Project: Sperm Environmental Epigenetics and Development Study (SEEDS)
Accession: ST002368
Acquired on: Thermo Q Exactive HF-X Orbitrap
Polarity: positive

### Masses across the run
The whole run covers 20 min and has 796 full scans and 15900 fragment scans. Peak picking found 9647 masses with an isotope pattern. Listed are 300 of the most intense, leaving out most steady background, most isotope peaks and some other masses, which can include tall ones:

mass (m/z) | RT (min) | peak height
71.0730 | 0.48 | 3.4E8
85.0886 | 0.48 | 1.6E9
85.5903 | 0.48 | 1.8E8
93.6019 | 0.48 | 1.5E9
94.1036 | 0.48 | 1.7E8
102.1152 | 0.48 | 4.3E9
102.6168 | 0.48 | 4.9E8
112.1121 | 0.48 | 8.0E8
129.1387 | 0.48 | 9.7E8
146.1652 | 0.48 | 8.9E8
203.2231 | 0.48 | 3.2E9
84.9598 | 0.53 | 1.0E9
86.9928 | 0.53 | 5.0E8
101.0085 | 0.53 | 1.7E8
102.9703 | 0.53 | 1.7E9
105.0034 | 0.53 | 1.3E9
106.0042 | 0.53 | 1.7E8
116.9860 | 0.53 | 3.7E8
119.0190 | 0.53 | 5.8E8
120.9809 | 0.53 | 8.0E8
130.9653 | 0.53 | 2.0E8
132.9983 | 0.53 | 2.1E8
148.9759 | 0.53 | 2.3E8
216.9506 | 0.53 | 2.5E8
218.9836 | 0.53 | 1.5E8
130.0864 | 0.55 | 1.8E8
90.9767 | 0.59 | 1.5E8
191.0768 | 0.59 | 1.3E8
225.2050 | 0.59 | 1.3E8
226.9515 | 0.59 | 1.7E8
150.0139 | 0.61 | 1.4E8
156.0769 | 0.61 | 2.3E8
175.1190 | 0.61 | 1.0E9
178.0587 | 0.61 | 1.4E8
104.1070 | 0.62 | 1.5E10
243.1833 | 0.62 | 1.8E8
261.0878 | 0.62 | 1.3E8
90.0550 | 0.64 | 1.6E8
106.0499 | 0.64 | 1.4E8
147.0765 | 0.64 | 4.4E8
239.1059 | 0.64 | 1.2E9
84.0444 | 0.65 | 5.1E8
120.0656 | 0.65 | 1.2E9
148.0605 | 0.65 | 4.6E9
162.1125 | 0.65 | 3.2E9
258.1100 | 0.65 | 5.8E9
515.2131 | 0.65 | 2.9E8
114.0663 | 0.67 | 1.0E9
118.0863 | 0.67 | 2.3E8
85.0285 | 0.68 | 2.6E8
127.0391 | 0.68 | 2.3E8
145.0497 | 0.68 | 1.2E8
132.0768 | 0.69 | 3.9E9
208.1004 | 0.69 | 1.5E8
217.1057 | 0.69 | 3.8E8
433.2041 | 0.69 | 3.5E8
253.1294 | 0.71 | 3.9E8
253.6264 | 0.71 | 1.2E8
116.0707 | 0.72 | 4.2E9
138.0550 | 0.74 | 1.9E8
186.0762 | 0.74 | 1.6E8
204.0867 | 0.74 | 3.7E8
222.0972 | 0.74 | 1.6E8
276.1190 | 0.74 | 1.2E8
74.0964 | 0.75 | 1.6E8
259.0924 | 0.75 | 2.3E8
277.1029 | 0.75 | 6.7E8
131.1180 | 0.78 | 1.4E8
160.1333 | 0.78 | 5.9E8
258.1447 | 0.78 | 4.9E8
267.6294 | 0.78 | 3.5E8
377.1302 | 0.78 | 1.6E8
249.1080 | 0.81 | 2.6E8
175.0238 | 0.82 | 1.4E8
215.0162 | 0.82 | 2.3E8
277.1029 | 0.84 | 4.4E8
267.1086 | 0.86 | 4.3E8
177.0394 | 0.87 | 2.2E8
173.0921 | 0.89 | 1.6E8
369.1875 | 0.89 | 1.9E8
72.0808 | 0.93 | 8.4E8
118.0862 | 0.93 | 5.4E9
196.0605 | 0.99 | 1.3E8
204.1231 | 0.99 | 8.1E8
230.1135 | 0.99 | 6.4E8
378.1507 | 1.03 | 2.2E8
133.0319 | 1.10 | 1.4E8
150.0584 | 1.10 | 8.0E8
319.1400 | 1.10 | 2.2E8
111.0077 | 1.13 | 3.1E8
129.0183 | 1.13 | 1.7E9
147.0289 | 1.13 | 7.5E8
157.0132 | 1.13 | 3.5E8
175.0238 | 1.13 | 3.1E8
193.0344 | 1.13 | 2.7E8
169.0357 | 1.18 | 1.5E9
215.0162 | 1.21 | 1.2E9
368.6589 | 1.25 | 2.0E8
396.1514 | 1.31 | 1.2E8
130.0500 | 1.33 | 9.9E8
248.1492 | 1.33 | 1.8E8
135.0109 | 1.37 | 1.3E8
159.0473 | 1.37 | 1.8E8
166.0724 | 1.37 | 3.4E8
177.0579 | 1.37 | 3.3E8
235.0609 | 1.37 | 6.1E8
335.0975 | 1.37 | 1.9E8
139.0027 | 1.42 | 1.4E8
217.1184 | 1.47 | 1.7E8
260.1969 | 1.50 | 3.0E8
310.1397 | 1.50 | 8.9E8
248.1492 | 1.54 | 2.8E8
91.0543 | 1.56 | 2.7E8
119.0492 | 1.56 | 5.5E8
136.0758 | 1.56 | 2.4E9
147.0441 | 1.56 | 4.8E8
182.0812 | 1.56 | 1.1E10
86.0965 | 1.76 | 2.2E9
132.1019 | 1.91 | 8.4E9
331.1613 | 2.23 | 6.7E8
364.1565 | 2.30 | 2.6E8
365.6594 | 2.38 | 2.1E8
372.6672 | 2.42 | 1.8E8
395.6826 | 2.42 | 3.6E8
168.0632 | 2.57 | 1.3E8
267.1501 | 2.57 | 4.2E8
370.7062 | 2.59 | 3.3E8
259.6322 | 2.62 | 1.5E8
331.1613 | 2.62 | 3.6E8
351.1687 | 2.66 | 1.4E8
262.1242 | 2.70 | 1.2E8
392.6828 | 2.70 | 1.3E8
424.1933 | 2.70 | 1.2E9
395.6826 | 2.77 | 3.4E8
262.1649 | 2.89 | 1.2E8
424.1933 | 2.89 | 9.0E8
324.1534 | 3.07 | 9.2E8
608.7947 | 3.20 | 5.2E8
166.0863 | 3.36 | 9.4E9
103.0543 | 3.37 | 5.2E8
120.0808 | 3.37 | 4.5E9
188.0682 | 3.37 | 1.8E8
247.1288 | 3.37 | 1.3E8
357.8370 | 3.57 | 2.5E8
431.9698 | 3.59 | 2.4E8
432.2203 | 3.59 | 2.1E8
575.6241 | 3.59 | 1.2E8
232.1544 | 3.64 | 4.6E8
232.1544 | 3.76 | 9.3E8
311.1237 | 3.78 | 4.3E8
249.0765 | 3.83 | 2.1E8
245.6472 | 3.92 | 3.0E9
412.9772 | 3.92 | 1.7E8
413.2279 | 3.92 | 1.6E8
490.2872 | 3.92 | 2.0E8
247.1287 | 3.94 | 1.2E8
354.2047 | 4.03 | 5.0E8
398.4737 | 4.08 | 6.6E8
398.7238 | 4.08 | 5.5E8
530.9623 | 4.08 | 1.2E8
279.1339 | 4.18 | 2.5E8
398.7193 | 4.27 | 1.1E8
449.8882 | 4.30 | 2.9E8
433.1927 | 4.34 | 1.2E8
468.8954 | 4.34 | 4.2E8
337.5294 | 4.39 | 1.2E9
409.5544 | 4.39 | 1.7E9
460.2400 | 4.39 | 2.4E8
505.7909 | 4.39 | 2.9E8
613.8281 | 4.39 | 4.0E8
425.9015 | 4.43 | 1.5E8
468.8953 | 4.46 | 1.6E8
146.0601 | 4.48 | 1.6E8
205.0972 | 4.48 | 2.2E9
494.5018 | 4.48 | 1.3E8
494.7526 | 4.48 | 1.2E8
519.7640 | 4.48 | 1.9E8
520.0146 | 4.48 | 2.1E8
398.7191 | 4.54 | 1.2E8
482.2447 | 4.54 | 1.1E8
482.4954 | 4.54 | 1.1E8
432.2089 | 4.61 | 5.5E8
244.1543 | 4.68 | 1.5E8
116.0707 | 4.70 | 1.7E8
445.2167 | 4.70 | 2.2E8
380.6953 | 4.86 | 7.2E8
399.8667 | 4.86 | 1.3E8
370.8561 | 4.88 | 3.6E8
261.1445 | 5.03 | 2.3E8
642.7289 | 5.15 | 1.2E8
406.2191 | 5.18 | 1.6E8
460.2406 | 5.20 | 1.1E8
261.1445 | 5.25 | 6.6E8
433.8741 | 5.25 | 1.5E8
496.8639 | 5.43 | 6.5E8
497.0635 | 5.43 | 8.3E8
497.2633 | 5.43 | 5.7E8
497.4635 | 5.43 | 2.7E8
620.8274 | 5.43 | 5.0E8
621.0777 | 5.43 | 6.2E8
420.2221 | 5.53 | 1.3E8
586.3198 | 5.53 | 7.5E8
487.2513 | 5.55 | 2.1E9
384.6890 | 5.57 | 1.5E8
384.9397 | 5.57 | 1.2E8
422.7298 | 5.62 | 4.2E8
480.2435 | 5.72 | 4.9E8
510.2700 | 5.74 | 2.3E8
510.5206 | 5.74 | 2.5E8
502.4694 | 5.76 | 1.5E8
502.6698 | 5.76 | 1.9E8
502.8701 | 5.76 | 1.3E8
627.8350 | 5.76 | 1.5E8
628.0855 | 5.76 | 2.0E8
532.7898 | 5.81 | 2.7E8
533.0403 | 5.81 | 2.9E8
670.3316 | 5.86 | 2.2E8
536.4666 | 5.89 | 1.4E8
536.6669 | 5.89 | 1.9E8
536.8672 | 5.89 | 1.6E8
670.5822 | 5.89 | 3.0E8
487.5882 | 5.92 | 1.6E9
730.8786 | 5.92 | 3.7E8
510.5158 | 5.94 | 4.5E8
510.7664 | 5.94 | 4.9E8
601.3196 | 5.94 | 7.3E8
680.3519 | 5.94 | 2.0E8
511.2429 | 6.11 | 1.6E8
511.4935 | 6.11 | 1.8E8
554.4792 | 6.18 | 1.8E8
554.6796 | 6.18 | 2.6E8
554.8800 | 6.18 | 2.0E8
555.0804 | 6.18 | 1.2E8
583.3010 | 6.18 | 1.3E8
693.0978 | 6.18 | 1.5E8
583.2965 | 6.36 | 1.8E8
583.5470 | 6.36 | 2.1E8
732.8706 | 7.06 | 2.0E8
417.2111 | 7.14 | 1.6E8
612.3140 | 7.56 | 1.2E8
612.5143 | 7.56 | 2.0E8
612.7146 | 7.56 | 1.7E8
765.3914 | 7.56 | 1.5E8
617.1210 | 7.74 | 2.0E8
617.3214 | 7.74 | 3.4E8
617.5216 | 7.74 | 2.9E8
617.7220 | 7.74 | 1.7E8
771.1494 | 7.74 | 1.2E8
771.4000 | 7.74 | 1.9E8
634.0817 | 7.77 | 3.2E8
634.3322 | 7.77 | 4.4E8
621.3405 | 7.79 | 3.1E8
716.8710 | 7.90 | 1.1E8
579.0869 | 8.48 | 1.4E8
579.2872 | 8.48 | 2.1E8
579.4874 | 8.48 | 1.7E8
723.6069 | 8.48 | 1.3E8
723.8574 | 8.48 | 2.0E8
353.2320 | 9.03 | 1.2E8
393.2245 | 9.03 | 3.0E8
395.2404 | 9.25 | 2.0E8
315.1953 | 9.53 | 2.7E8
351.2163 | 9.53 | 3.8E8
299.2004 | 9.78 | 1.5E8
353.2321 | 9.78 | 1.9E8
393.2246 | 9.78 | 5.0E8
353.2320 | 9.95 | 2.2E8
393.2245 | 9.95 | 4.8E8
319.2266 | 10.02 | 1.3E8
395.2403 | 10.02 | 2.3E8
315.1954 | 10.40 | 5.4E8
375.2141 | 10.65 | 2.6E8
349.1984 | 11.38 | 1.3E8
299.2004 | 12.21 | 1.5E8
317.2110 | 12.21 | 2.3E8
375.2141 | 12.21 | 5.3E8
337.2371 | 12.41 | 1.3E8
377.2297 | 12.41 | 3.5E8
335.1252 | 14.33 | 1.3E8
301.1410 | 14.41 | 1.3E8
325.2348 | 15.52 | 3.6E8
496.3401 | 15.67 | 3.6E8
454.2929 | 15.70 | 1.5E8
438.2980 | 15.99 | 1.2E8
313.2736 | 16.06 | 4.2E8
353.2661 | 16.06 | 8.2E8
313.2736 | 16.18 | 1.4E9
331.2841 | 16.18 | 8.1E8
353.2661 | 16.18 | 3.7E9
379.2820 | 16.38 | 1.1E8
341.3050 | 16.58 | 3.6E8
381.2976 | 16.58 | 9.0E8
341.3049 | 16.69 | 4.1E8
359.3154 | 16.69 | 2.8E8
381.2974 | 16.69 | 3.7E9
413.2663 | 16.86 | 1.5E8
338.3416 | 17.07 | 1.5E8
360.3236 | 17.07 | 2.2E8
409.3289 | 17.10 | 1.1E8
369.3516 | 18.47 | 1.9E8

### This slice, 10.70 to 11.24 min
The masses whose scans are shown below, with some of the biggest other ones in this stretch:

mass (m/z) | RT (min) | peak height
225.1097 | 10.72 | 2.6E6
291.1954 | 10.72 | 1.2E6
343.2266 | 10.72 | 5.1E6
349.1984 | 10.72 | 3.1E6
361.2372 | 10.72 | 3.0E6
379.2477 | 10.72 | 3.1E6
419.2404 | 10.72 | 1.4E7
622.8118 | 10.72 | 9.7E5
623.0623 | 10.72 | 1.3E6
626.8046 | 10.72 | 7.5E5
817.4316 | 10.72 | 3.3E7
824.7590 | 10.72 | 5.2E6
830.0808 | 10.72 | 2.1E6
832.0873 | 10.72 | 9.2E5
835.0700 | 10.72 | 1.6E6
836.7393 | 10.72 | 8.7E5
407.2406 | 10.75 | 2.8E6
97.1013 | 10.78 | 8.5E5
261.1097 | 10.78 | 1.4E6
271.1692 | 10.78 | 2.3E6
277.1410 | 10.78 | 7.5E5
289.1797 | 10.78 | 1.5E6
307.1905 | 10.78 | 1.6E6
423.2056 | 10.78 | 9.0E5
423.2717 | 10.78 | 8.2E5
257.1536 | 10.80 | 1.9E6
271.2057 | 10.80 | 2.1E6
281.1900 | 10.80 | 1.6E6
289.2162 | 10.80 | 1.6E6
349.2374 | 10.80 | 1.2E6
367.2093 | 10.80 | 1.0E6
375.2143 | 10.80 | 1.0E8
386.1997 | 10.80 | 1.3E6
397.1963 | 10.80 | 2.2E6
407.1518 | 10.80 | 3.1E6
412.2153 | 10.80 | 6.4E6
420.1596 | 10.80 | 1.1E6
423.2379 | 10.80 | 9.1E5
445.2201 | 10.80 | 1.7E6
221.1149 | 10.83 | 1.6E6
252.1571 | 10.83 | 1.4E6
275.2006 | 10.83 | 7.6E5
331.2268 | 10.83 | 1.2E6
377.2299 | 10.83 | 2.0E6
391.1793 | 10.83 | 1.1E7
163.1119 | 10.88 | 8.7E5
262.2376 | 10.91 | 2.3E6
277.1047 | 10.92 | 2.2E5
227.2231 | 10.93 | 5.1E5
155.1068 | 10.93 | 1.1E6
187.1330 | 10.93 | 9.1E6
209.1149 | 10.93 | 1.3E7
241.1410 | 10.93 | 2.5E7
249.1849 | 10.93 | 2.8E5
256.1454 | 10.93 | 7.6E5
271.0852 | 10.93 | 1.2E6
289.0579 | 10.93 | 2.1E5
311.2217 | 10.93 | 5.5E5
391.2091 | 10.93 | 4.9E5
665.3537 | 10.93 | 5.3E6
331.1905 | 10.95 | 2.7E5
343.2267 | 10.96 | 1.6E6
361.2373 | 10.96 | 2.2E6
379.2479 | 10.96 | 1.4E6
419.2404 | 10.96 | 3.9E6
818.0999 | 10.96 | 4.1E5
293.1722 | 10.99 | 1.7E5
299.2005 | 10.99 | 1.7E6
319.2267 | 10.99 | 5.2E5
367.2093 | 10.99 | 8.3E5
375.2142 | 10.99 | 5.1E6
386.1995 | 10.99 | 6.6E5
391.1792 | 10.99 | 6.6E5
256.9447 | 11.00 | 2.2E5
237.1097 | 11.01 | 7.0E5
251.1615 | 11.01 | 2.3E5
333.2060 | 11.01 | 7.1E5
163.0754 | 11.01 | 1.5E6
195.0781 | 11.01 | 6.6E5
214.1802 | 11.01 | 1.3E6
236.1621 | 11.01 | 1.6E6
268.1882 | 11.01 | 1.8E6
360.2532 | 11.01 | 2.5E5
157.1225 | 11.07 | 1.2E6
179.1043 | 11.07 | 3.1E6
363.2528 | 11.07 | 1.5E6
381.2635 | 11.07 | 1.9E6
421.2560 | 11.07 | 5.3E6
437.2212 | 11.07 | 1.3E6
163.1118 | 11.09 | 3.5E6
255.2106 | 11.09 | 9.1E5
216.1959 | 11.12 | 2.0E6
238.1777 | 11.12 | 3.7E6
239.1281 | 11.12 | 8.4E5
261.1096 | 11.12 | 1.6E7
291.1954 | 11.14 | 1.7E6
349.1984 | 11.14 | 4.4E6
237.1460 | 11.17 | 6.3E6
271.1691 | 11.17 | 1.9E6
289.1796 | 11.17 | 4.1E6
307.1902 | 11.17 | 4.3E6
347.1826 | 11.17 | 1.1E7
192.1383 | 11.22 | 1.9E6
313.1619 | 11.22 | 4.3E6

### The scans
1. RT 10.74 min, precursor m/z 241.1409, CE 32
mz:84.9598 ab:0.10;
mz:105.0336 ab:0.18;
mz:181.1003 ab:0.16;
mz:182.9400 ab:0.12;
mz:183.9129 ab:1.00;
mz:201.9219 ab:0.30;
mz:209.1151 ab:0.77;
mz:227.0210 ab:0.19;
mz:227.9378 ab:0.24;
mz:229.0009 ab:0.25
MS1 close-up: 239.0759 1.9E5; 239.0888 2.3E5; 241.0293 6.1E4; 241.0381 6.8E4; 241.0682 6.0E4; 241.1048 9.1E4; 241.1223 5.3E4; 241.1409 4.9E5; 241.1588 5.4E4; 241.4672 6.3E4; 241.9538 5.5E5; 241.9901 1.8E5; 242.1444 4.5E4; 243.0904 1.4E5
Best ion formula, uncertain: C17H19O+. What was isolated is the M+2 isotope of that ion.

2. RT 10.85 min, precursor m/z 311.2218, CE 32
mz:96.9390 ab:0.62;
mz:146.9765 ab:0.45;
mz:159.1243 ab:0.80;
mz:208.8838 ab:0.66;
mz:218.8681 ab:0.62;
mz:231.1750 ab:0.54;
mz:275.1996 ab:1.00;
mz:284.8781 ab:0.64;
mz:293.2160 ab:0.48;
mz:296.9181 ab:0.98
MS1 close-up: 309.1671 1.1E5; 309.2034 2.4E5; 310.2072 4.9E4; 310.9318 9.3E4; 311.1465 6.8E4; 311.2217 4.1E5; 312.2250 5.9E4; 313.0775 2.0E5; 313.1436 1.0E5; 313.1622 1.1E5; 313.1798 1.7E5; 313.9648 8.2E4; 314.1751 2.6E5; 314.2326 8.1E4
Best ion formula, uncertain: C18H31O4+. Much of the strong signal is not assigned to this ion.

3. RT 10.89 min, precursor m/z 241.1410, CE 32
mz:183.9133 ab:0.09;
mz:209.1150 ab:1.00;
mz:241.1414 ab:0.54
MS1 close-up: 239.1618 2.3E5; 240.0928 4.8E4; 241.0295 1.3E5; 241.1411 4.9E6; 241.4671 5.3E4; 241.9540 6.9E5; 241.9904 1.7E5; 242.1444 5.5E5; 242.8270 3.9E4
Best ion formula, uncertain: C11H22NaO4+. This scan alone may not settle the call.
Fragment ions:
- m/z 209.1150 C10H18NaO3+
- m/z 241.1414 precursor

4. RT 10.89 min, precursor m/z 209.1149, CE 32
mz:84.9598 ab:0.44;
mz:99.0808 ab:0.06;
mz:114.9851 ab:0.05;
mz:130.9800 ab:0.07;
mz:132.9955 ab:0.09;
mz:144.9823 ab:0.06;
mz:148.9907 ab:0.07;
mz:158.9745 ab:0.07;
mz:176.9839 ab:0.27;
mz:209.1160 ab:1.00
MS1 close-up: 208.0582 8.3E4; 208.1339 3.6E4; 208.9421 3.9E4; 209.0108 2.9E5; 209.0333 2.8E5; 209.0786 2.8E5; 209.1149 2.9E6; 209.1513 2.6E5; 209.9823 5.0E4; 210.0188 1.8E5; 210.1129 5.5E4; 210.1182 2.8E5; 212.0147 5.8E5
Appears at about the same time as scan 3, whose fragments include this mass, so it may be a piece broken off in the ion source. From this scan alone: Composition C10H18NaO3+; not identified further. This ion alone may not settle the call.

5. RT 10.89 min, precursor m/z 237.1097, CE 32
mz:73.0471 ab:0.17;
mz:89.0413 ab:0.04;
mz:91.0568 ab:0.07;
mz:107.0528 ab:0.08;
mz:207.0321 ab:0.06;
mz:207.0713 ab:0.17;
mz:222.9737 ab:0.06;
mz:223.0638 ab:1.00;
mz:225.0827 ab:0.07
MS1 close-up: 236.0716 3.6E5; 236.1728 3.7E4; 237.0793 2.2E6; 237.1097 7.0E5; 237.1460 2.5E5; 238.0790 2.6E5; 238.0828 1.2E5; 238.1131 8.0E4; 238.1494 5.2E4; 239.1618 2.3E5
Likely siloxane background ion. The spectrum may be mixed.

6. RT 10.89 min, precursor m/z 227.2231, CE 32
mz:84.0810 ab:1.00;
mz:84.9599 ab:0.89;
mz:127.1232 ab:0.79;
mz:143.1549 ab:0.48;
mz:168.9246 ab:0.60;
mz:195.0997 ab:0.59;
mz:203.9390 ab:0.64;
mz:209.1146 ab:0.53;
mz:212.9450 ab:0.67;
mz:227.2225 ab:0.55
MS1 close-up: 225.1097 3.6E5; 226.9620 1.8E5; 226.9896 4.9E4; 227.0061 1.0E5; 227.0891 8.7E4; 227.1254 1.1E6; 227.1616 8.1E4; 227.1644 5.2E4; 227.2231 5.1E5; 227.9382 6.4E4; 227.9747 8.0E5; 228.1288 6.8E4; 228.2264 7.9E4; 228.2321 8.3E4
Best ion formula, uncertain: C12H27N4+. Much of the strong signal is not assigned to this ion. The spectrum may be mixed.

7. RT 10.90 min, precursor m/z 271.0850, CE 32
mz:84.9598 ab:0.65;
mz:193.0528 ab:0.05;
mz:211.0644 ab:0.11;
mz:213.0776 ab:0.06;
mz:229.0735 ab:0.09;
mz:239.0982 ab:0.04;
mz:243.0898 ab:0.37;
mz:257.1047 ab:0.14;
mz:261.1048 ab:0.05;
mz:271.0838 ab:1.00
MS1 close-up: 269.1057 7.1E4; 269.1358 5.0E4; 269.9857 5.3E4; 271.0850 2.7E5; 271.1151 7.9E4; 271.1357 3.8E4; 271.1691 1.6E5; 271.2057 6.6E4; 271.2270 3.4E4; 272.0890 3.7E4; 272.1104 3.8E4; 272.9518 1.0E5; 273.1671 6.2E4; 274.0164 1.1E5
Likely calcium adduct ion: CaC11H19O5+. The spectrum may be mixed.

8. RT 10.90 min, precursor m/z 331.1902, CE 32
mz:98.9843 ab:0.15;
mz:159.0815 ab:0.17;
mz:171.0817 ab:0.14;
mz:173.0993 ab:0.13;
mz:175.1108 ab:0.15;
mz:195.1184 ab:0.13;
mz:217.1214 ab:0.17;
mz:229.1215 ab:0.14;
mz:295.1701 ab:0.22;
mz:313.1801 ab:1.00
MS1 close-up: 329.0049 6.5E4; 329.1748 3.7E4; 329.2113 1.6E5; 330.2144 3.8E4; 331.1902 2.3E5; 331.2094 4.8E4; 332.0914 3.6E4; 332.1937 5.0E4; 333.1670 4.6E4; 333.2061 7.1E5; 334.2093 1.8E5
Composition C20H27O4+; not identified further.
Fragment ions:
- m/z 159.0815 C11H11O+
- m/z 295.1701 C20H23O2+
- m/z 313.1801 C20H25O3+

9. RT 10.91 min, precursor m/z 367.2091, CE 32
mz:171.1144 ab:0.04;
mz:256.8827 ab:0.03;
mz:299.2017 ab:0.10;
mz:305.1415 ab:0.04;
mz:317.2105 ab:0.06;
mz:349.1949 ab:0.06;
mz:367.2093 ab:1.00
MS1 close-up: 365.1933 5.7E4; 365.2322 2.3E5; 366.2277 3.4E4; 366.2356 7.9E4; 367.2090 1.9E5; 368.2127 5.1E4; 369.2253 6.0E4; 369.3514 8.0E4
Best ion formula, uncertain: C18H32NaO6+. This scan alone may not settle the call.

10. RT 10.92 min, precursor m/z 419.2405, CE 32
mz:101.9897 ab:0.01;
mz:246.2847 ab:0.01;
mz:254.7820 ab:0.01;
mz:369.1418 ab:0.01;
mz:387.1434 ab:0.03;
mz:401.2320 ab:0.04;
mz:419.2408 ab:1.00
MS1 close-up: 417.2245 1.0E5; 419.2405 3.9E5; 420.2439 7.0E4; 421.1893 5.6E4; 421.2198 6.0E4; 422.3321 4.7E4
Best ion formula, uncertain: C22H36NaO6+. This scan alone may not settle the call.

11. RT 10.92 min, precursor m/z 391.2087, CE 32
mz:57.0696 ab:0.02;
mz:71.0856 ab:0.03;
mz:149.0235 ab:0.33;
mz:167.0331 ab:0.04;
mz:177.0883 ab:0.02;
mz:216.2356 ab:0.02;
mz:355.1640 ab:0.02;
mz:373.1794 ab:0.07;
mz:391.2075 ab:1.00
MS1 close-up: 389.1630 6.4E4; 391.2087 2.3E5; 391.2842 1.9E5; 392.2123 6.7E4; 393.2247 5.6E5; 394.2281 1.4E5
Best ion formula, uncertain: C20H32NaO6+. This scan alone may not settle the call.
Fragment ions:
- m/z 57.0696 C4H9+
- m/z 71.0856 C5H11+
- m/z 149.0235 C8H5O3+
- m/z 167.0331 C8H7O4+
- m/z 177.0883 C9H14NaO2+
- m/z 391.2075 precursor

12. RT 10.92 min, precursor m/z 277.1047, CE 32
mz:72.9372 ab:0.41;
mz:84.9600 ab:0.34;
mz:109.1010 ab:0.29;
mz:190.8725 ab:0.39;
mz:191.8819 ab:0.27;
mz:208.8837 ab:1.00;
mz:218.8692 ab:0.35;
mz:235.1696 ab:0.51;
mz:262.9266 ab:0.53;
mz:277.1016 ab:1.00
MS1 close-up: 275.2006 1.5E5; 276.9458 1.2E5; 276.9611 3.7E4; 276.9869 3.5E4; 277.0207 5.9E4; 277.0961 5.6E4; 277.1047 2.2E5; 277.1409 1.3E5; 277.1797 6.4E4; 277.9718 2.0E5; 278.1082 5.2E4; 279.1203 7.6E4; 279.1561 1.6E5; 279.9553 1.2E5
Fragments with one fitting formula: 109.1010 C8H13+. The spectrum may be mixed.

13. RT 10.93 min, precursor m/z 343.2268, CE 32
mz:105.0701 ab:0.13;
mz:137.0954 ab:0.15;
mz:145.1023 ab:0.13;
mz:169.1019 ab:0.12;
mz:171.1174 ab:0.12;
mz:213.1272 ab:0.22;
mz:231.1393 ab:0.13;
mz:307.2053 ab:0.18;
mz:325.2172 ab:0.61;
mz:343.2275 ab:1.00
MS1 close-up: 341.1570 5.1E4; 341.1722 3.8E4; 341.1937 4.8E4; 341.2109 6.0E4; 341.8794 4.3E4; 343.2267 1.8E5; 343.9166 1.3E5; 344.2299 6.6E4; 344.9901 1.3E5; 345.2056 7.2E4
Composition C22H31O3+; not identified further.
Fragment ions:
- m/z 105.0701 C8H9+
- m/z 137.0954 C9H13O+
- m/z 169.1019 C13H13+
- m/z 171.1174 C13H15+
- m/z 213.1272 C15H17O+
- m/z 307.2053 C22H27O+
- m/z 325.2172 C22H29O2+
- m/z 343.2275 precursor

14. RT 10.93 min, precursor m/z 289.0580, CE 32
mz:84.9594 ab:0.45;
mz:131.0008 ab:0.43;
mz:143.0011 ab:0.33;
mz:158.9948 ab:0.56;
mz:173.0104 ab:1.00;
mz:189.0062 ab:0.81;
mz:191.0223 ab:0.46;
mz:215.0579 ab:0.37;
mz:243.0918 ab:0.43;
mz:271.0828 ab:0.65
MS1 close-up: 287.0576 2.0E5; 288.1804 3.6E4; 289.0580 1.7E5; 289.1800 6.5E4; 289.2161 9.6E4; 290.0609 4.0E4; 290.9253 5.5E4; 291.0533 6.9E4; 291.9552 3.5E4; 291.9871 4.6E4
Precursor loses C2H2O3 to 215.0579, C6H10O4 to 143.0011.

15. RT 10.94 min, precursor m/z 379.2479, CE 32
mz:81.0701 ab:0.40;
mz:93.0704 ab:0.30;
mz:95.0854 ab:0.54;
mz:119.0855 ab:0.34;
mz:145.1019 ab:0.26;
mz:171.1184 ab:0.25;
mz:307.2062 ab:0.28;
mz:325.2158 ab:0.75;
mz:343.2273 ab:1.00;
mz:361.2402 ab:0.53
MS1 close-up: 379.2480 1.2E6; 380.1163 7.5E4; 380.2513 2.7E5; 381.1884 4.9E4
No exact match. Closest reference: Prostaglandin E2, CCCCCC(O)C=CC1C(O)CC(=O)C1CC=CCCCC(=O)O ([M+H-H2O]+ 335.2217), shifted by +44.0262 (+C2H4O). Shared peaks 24, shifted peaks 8. Ion formula C22H35O5+. The link is tentative.
Fragment ions:
- m/z 81.0701 C6H9+
- m/z 93.0704 C7H9+
- m/z 95.0854 C7H11+
- m/z 119.0855 C9H11+
- m/z 145.1019 C11H13+
- m/z 325.2158 C22H29O2+
- m/z 343.2273 C22H31O3+

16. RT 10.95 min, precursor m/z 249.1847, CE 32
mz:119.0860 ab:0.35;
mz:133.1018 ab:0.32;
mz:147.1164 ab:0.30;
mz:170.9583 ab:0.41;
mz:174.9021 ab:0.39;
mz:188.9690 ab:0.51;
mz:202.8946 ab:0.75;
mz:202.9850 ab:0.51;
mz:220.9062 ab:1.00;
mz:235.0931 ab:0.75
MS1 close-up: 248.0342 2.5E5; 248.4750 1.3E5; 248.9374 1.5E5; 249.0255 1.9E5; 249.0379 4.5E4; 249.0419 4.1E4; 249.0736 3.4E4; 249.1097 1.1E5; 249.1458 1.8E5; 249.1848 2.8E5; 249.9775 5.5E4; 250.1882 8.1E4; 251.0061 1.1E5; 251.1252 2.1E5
Best ion formula, uncertain: C16H25O2+. Much of the strong signal is not assigned to this ion. The spectrum may be mixed.

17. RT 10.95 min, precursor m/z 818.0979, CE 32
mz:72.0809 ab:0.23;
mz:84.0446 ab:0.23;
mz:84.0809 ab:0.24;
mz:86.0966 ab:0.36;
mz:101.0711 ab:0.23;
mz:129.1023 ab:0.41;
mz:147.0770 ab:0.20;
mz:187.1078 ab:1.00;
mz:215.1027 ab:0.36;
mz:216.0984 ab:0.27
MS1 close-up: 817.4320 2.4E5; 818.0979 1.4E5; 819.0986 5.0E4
Fragments with one fitting formula: 147.0770 C5H11N2O3+, 129.1023 C6H13N2O+, 101.0711 C4H9N2O+, 86.0966 C5H12N+, 84.0809 C5H10N+, 84.0446 C4H6NO+, 72.0809 C4H10N+. The spectrum may be mixed.

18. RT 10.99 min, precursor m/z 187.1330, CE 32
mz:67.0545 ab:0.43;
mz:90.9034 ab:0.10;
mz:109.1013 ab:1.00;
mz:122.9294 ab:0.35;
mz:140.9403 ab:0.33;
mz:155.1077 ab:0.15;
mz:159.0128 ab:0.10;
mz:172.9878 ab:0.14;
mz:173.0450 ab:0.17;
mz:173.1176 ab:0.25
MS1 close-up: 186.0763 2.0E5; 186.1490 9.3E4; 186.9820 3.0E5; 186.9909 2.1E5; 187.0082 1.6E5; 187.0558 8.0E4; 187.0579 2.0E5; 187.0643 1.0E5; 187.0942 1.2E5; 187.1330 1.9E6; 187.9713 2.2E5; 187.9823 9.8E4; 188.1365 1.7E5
Ion C10H19O3+, likely [M+H]+ of C10H18O3; structure open.
Fragment ions:
- m/z 67.0545 C5H7+
- m/z 109.1013 C8H13+
- m/z 155.1077 C9H15O2+
- m/z 173.1176 C9H17O3+
Structure candidates for C10H18O3 [M+H]+, most likely first:
- Methyl 9-oxononanoate, COC(=O)CCCCCCCC=O: 18%
- methyl 8-oxononanoate, COC(=O)CCCCCCC(C)=O: 7%
- none of these: 75%

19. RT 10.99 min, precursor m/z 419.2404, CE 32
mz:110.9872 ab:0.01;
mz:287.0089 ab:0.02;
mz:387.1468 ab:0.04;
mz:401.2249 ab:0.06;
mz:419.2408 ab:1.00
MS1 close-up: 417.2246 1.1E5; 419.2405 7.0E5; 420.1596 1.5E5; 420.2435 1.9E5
Best ion formula, uncertain: C22H36NaO6+. This scan alone may not settle the call.

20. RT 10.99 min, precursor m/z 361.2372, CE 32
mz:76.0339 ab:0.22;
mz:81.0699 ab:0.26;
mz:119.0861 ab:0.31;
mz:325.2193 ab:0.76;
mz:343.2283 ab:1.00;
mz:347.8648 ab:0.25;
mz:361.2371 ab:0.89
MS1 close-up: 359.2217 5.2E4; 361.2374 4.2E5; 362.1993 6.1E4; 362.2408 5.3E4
Comes out with scan 15, and the two masses fit one molecule, C22H34O5, as [M+H]+ there and [M+H-H2O]+ here. The ion is then C22H33O4+.
Fragment ions:
- m/z 81.0699 C6H9+
- m/z 119.0861 C9H11+
- m/z 343.2283 C22H31O3+
- m/z 361.2371 precursor

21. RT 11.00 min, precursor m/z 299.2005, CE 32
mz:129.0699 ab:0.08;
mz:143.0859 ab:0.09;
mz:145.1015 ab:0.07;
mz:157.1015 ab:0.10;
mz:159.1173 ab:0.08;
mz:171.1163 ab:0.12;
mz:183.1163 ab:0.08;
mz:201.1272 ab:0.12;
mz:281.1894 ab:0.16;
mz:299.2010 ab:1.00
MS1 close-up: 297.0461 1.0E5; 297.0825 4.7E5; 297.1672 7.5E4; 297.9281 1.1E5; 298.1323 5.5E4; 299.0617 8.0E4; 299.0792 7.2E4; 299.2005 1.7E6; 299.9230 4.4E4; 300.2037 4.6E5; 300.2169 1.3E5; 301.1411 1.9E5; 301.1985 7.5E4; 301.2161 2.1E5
Composition C20H27O2+; not identified further.
Fragment ions:
- m/z 129.0699 C10H9+
- m/z 143.0859 C11H11+
- m/z 145.1015 C11H13+
- m/z 157.1015 C12H13+
- m/z 159.1173 C12H15+
- m/z 171.1163 C13H15+
- m/z 183.1163 C14H15+
- m/z 201.1272 C14H17O+
- m/z 281.1894 C20H25O+
- m/z 299.2010 precursor

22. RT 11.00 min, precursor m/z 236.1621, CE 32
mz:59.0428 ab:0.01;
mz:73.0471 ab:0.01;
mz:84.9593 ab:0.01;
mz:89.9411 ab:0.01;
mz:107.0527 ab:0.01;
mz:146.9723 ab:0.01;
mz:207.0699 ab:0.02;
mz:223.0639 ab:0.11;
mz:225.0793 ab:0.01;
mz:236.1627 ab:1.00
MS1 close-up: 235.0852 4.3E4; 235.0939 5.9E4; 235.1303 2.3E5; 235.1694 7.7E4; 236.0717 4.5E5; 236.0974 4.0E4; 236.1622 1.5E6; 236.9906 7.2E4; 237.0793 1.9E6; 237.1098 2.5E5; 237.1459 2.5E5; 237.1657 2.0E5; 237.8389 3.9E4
Likely siloxane background ion.

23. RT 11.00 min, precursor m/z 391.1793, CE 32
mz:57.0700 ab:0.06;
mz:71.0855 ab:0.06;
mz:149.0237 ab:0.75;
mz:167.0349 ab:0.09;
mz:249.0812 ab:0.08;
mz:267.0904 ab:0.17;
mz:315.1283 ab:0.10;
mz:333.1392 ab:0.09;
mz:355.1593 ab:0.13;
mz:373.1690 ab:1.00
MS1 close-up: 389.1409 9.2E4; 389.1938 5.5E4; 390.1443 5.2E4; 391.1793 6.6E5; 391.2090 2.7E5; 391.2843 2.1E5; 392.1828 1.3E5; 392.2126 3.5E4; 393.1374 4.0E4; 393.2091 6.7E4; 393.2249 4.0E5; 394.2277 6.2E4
Precursor loses H2O to 373.1690, 2 H2O to 355.1593. Fragments with one fitting formula: 71.0855 C5H11+, 57.0700 C4H9+.

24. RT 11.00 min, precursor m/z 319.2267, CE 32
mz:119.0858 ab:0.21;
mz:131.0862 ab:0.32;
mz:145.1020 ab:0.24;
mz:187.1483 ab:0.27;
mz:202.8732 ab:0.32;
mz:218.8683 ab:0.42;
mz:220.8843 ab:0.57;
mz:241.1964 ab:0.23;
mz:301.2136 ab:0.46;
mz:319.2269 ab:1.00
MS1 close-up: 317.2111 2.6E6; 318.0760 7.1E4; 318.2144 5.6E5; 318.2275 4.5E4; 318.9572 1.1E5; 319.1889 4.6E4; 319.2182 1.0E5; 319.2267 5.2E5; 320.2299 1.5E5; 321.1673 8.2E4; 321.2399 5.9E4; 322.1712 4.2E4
Composition C20H31O3+; not identified further.
Fragment ions:
- m/z 119.0858 C9H11+
- m/z 131.0862 C10H11+
- m/z 145.1020 C11H13+
- m/z 187.1483 C14H19+
- m/z 319.2269 precursor
Structure candidates, most likely first:
- PGB1, CCCCCC(O)C=CC1=C(CCCCCCC(=O)O)C(=O)CC1 as [M+H-H2O]+: 44%
- alprostadil, CCCCCC(O)C=CC1C(O)CC(=O)C1CCCCCCC(=O)O as [M+H-2H2O]+: 12%
- CCCCCC(O)C=CC1=C(CCCCCCC(=O)O)CCC1=O as [M+H-H2O]+: 10%
- CCCCCC1C(=O)C=CC1C=CC(O)CCCCCCC(=O)O as [M+H-H2O]+: 4%
- CCCCCC1=C(C=CC(O)CCCCCCC(=O)O)C(=O)CC1 as [M+H-H2O]+: 3%
- none of these: 27%

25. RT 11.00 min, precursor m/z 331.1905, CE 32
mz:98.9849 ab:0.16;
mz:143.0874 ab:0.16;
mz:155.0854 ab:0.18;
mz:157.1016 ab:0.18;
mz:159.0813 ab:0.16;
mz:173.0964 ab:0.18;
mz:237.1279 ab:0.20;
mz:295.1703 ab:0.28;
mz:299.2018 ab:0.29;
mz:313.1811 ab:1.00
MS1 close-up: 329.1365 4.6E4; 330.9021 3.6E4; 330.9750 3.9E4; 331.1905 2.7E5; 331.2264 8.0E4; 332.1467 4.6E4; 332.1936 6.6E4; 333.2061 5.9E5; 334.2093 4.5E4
Composition C20H27O4+; not identified further.
Fragment ions:
- m/z 155.0854 C12H11+
- m/z 157.1016 C12H13+
- m/z 159.0813 C11H11O+
- m/z 173.0964 C12H13O+
- m/z 237.1279 C17H17O+
- m/z 295.1703 C20H23O2+
- m/z 313.1811 C20H25O3+

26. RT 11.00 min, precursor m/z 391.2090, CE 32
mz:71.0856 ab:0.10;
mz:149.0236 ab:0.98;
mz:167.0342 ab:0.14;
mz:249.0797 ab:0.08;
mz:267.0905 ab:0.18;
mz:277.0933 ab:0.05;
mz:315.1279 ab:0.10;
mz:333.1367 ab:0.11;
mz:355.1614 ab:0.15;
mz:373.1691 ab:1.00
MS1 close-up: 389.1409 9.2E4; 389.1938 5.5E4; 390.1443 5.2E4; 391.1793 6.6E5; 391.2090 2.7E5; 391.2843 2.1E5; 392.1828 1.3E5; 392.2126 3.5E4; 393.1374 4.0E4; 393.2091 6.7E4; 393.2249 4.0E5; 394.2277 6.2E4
Best ion formula, uncertain: C20H32NaO6+. This scan alone may not settle the call. The spectrum may be mixed.

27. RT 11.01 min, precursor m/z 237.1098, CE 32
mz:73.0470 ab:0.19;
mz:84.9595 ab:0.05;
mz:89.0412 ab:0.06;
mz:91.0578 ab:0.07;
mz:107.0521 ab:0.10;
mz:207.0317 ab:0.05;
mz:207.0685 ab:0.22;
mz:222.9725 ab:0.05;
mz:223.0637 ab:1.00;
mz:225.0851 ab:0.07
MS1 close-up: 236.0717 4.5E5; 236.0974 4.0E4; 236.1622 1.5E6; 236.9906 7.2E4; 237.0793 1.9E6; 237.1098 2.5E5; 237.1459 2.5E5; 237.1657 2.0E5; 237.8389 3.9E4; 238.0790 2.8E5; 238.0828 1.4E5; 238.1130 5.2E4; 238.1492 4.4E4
Likely siloxane background ion. The spectrum may be mixed.

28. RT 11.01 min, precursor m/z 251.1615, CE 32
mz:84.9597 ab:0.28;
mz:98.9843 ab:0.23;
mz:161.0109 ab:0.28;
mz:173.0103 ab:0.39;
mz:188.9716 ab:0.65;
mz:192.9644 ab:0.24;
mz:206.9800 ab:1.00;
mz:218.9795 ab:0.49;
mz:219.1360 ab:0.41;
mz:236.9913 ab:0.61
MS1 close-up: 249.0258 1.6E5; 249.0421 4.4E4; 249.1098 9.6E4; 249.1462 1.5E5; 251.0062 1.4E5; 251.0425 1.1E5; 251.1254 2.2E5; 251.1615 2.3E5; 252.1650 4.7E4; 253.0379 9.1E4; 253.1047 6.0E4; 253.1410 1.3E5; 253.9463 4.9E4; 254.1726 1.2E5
Precursor loses CH4O to 219.1360. The spectrum may be mixed.

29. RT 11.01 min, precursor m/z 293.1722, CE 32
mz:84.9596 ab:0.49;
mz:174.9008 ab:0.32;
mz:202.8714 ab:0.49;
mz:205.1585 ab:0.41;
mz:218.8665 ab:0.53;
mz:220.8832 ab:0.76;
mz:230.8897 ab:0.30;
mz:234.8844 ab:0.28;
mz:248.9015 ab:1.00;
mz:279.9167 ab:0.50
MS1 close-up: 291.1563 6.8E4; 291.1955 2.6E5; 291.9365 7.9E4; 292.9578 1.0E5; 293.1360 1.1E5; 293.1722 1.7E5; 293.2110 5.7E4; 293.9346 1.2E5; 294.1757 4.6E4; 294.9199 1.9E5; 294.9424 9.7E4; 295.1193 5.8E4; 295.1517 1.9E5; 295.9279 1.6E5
Likely inorganic or metal-containing ion. The spectrum may be mixed.

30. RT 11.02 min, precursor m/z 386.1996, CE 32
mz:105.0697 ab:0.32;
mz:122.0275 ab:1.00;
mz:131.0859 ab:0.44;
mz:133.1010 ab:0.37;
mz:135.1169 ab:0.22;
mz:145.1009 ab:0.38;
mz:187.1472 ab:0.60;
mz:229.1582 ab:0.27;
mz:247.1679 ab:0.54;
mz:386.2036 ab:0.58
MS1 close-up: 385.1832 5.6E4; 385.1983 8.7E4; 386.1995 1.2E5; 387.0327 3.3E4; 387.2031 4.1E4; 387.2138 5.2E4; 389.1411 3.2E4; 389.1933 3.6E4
Fragments with one fitting formula: 145.1009 C11H13+, 135.1169 C10H15+, 133.1010 C10H13+, 131.0859 C10H11+, 105.0697 C8H9+.

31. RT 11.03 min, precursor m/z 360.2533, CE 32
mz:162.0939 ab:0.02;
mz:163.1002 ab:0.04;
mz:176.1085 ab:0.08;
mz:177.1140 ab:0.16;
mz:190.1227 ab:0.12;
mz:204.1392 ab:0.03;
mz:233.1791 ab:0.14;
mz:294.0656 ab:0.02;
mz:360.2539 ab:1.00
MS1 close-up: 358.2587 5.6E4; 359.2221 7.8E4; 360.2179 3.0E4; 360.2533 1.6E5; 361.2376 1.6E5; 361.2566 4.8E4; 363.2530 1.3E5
Composition C22H34NO3+; not identified further. This ion alone may not settle the call.

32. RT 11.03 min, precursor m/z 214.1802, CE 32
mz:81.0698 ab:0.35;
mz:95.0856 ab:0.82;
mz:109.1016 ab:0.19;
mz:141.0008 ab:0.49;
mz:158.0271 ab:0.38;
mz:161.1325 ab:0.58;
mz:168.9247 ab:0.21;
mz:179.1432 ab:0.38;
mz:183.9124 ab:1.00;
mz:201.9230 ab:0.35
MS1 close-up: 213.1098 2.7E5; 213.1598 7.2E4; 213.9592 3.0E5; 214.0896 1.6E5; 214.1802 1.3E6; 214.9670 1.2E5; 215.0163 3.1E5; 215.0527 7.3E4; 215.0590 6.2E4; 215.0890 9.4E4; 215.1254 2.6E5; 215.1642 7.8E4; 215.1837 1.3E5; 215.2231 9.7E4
Composition C12H24NO2+; not identified further.
Fragment ions:
- m/z 81.0698 C6H9+
- m/z 95.0856 C7H11+
- m/z 109.1016 C8H13+
- m/z 161.1325 C12H17+
- m/z 179.1432 C12H19O+

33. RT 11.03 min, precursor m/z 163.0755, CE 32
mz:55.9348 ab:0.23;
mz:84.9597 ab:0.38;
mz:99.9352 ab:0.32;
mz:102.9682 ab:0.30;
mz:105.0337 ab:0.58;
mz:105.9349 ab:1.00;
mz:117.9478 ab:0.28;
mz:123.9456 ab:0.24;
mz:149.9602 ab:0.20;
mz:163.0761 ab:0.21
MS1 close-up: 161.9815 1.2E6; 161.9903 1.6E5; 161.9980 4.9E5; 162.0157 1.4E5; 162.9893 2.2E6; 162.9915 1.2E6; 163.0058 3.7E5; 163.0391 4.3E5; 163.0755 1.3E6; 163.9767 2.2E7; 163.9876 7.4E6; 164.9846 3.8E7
Likely inorganic or metal-containing ion. This scan alone may not settle the call. The spectrum may be mixed.

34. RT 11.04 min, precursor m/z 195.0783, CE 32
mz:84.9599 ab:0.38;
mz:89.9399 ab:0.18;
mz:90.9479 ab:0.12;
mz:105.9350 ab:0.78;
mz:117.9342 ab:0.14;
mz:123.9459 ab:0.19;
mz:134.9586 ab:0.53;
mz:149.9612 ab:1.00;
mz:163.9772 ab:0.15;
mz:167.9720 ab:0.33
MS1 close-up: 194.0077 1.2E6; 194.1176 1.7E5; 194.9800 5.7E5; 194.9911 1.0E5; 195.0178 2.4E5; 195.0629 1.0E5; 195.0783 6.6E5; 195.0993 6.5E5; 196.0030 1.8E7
Best ion formula, uncertain: C9H16KO2+. This ion alone may not settle the call. Much of the strong signal is not assigned to this ion. The spectrum may be mixed.

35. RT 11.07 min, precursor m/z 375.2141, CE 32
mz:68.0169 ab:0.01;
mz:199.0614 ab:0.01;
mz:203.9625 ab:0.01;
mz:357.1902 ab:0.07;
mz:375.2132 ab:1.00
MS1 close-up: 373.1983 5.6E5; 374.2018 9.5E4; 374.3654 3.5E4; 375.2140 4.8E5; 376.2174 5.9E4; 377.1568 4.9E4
Best ion formula, uncertain: C20H32NaO5+.

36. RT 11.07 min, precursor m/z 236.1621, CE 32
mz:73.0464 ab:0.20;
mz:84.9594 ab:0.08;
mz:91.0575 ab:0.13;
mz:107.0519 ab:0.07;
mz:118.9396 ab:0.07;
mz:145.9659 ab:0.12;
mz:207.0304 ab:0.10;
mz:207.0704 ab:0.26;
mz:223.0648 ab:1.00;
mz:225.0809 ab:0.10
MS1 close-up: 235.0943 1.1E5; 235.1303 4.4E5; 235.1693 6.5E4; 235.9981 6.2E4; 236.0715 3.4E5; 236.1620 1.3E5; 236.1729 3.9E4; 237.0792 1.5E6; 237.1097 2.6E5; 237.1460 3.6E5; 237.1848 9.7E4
Likely siloxane background ion. The spectrum may be mixed.

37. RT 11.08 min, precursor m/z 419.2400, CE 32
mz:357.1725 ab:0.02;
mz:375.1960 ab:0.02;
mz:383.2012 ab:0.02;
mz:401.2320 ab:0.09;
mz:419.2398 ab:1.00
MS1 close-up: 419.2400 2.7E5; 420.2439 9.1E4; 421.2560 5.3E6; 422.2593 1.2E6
Ion C22H36NaO6+, likely [M+Na]+ of C22H36O6; structure open.

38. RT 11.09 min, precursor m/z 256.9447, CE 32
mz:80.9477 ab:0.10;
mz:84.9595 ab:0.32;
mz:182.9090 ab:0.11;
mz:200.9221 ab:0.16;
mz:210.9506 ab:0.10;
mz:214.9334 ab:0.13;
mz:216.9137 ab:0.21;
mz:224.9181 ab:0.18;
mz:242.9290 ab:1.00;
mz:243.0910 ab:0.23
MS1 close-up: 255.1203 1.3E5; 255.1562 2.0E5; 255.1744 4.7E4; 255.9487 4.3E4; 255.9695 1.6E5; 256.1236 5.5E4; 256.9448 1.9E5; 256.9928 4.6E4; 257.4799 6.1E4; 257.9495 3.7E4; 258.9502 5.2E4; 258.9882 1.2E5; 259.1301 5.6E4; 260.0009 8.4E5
Likely inorganic or metal-containing ion.

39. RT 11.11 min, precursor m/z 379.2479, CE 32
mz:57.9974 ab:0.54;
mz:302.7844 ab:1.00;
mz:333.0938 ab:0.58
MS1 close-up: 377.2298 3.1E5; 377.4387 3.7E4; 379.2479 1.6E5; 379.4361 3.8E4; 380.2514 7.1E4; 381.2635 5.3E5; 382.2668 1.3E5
Composition C22H35O5+; not identified further. This scan alone may not settle the call. Much of the strong signal is not assigned to this ion.

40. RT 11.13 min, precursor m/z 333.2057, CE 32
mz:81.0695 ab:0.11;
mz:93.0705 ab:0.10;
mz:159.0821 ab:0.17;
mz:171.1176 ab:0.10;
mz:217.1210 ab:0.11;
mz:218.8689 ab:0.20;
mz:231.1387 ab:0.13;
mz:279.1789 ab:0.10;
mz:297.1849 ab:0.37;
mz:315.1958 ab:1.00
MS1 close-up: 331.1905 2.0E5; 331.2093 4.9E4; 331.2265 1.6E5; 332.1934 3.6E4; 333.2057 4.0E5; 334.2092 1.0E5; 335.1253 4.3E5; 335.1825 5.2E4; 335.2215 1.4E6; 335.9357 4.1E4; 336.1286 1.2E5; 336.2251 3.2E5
Composition C20H29O4+; not identified further.
Fragment ions:
- m/z 81.0695 C6H9+
- m/z 93.0705 C7H9+
- m/z 171.1176 C13H15+
- m/z 231.1387 C15H19O2+
- m/z 297.1849 C20H25O2+
- m/z 315.1958 C20H27O3+

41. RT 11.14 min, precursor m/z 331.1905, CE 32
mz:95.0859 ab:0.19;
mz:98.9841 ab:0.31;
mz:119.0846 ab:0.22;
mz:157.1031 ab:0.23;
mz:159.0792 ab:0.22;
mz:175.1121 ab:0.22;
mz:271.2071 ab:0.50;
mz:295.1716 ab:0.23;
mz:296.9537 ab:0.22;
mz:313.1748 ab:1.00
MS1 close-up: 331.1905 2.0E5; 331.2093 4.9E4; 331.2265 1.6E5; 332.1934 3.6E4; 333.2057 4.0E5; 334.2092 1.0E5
Best ion formula, uncertain: C20H27O4+. The spectrum may be mixed.

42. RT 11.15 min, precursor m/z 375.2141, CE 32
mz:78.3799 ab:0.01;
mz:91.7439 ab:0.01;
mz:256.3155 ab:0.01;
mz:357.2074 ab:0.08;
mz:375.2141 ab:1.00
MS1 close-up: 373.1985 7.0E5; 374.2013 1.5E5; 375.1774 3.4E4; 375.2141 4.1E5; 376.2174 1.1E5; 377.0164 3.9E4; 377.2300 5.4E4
Composition C20H32NaO5+; not identified further. This scan alone may not settle the call.

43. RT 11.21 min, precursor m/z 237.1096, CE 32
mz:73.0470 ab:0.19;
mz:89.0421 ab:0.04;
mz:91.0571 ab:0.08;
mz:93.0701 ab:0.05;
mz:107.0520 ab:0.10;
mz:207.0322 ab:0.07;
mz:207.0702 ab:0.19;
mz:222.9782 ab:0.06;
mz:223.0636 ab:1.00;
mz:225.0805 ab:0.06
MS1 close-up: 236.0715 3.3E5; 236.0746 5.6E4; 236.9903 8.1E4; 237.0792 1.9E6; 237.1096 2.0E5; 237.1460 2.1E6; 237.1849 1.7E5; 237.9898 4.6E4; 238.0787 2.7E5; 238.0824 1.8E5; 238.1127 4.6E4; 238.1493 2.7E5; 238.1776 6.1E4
Likely siloxane background ion. The spectrum may be mixed.

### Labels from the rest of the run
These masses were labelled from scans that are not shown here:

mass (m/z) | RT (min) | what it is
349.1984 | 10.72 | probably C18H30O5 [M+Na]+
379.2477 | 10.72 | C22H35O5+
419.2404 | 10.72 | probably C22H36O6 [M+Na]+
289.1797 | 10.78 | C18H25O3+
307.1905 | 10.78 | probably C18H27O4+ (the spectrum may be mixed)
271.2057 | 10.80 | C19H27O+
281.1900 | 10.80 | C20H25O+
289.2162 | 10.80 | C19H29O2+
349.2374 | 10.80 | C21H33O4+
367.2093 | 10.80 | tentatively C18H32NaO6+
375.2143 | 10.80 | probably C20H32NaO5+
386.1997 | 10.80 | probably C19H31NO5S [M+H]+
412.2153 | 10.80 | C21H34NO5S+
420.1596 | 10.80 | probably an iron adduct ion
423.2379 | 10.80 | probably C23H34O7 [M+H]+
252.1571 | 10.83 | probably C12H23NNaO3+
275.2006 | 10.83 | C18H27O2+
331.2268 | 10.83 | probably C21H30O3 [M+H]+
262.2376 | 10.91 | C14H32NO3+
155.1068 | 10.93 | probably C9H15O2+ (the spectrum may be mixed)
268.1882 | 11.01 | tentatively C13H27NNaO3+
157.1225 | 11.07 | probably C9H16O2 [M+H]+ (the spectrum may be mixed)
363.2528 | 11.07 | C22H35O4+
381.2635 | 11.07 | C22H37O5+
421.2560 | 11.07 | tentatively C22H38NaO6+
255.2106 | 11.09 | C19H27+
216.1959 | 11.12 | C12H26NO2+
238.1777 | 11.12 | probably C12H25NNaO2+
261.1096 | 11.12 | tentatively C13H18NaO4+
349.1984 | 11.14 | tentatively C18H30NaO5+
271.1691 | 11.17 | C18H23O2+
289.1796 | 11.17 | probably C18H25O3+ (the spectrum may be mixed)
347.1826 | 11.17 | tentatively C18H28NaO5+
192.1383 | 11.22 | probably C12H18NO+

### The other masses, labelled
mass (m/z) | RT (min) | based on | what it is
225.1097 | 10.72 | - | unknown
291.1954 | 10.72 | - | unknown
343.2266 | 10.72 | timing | probably [M+H-2H2O]+ of the molecule that gives 379.2477 (C22H34O5)
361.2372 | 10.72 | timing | probably [M+H-H2O]+ of the molecule that gives 379.2477 (C22H34O5)
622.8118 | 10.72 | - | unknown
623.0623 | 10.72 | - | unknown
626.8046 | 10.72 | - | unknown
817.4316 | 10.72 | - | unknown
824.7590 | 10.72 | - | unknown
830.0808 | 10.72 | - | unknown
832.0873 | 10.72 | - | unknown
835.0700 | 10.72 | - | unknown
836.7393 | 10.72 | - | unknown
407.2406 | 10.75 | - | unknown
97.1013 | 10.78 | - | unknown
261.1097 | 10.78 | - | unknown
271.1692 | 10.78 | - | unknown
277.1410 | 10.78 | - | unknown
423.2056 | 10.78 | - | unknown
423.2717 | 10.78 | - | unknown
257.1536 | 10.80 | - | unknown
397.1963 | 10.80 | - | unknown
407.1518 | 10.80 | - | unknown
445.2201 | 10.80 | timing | probably [M+Na]+ of the molecule that gives 423.2379 (C23H34O7)
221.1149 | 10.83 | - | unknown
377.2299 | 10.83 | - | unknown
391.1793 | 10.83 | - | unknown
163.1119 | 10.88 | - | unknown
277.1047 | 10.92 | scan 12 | unknown
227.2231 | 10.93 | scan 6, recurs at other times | tentatively C12H27N4+ (the spectrum may be mixed) (perhaps background, or a peak's tail)
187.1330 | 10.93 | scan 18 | probably C10H18O3 [M+H]+
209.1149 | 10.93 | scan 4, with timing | probably [M+Na]+ of the molecule that gives 187.1330 (C10H18O3)
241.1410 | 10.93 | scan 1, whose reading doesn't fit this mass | unknown
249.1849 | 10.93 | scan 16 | tentatively C16H25O2+ (the spectrum may be mixed)
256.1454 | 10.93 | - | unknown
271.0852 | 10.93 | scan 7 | probably a calcium adduct ion
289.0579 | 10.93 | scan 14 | unknown
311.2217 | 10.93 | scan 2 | tentatively C18H31O4+ (the spectrum may be mixed)
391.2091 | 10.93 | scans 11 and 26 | tentatively C20H32NaO6+
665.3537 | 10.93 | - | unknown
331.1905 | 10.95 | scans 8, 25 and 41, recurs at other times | C20H27O4+ (perhaps background, or a peak's tail)
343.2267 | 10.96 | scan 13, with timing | probably [M+H-2H2O]+ of the molecule that gives 379.2479 (C22H34O5)
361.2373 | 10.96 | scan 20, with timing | probably [M+H-H2O]+ of the molecule that gives 379.2479 (C22H34O5)
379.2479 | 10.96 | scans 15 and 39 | C22H35O5+, which with 361.2373 and 343.2267 fits [M+H]+ of C22H34O5
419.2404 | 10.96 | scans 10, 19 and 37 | probably C22H36O6 [M+Na]+
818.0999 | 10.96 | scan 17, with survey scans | probably an isotope peak of 817.4318
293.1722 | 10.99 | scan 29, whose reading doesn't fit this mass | unknown
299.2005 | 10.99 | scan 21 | C20H27O2+
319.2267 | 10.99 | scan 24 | C20H31O3+
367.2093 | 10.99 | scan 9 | tentatively C18H32NaO6+
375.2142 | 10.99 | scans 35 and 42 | tentatively C20H32NaO5+
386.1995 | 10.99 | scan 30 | unknown
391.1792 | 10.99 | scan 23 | unknown
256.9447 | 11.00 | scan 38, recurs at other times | probably an inorganic or metal-containing ion (perhaps background, or a peak's tail)
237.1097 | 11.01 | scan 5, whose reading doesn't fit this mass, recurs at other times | unknown (perhaps background, or a peak's tail)
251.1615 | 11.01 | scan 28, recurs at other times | unknown (perhaps background, or a peak's tail)
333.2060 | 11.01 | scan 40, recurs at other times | C20H29O4+ (perhaps background, or a peak's tail)
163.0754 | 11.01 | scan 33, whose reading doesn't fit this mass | unknown
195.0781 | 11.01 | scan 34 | tentatively C9H16KO2+ (the spectrum may be mixed)
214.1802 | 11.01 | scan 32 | C12H24NO2+
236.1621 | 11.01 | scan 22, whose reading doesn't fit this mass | unknown
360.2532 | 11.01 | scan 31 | probably C22H34NO3+
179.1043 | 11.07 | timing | probably [M+Na]+ of the molecule that gives 157.1225 (C9H16O2)
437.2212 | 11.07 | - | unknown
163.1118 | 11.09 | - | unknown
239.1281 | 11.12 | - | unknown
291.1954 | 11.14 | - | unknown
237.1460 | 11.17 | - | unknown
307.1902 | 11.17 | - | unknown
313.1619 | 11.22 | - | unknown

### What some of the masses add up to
- At 10.72 min, 3 masses probably come from one molecule, C22H34O5: 379.2477 [M+H]+, 361.2372 [M+H-H2O]+ and 343.2266 [M+H-2H2O]+.
- At 10.80 min, 2 masses probably come from one molecule, C23H34O7: 423.2379 [M+H]+ and 445.2201 [M+Na]+.
- At 10.93 min, 2 masses probably come from one molecule, C10H18O3: 187.1330 [M+H]+ and 209.1149 [M+Na]+.
- At 10.96 min, 3 masses probably come from one molecule, C22H34O5: 379.2479 [M+H]+, 361.2373 [M+H-H2O]+ and 343.2267 [M+H-2H2O]+.
- At 11.07 min, 2 masses probably come from one molecule, C9H16O2: 157.1225 [M+H]+ and 179.1043 [M+Na]+.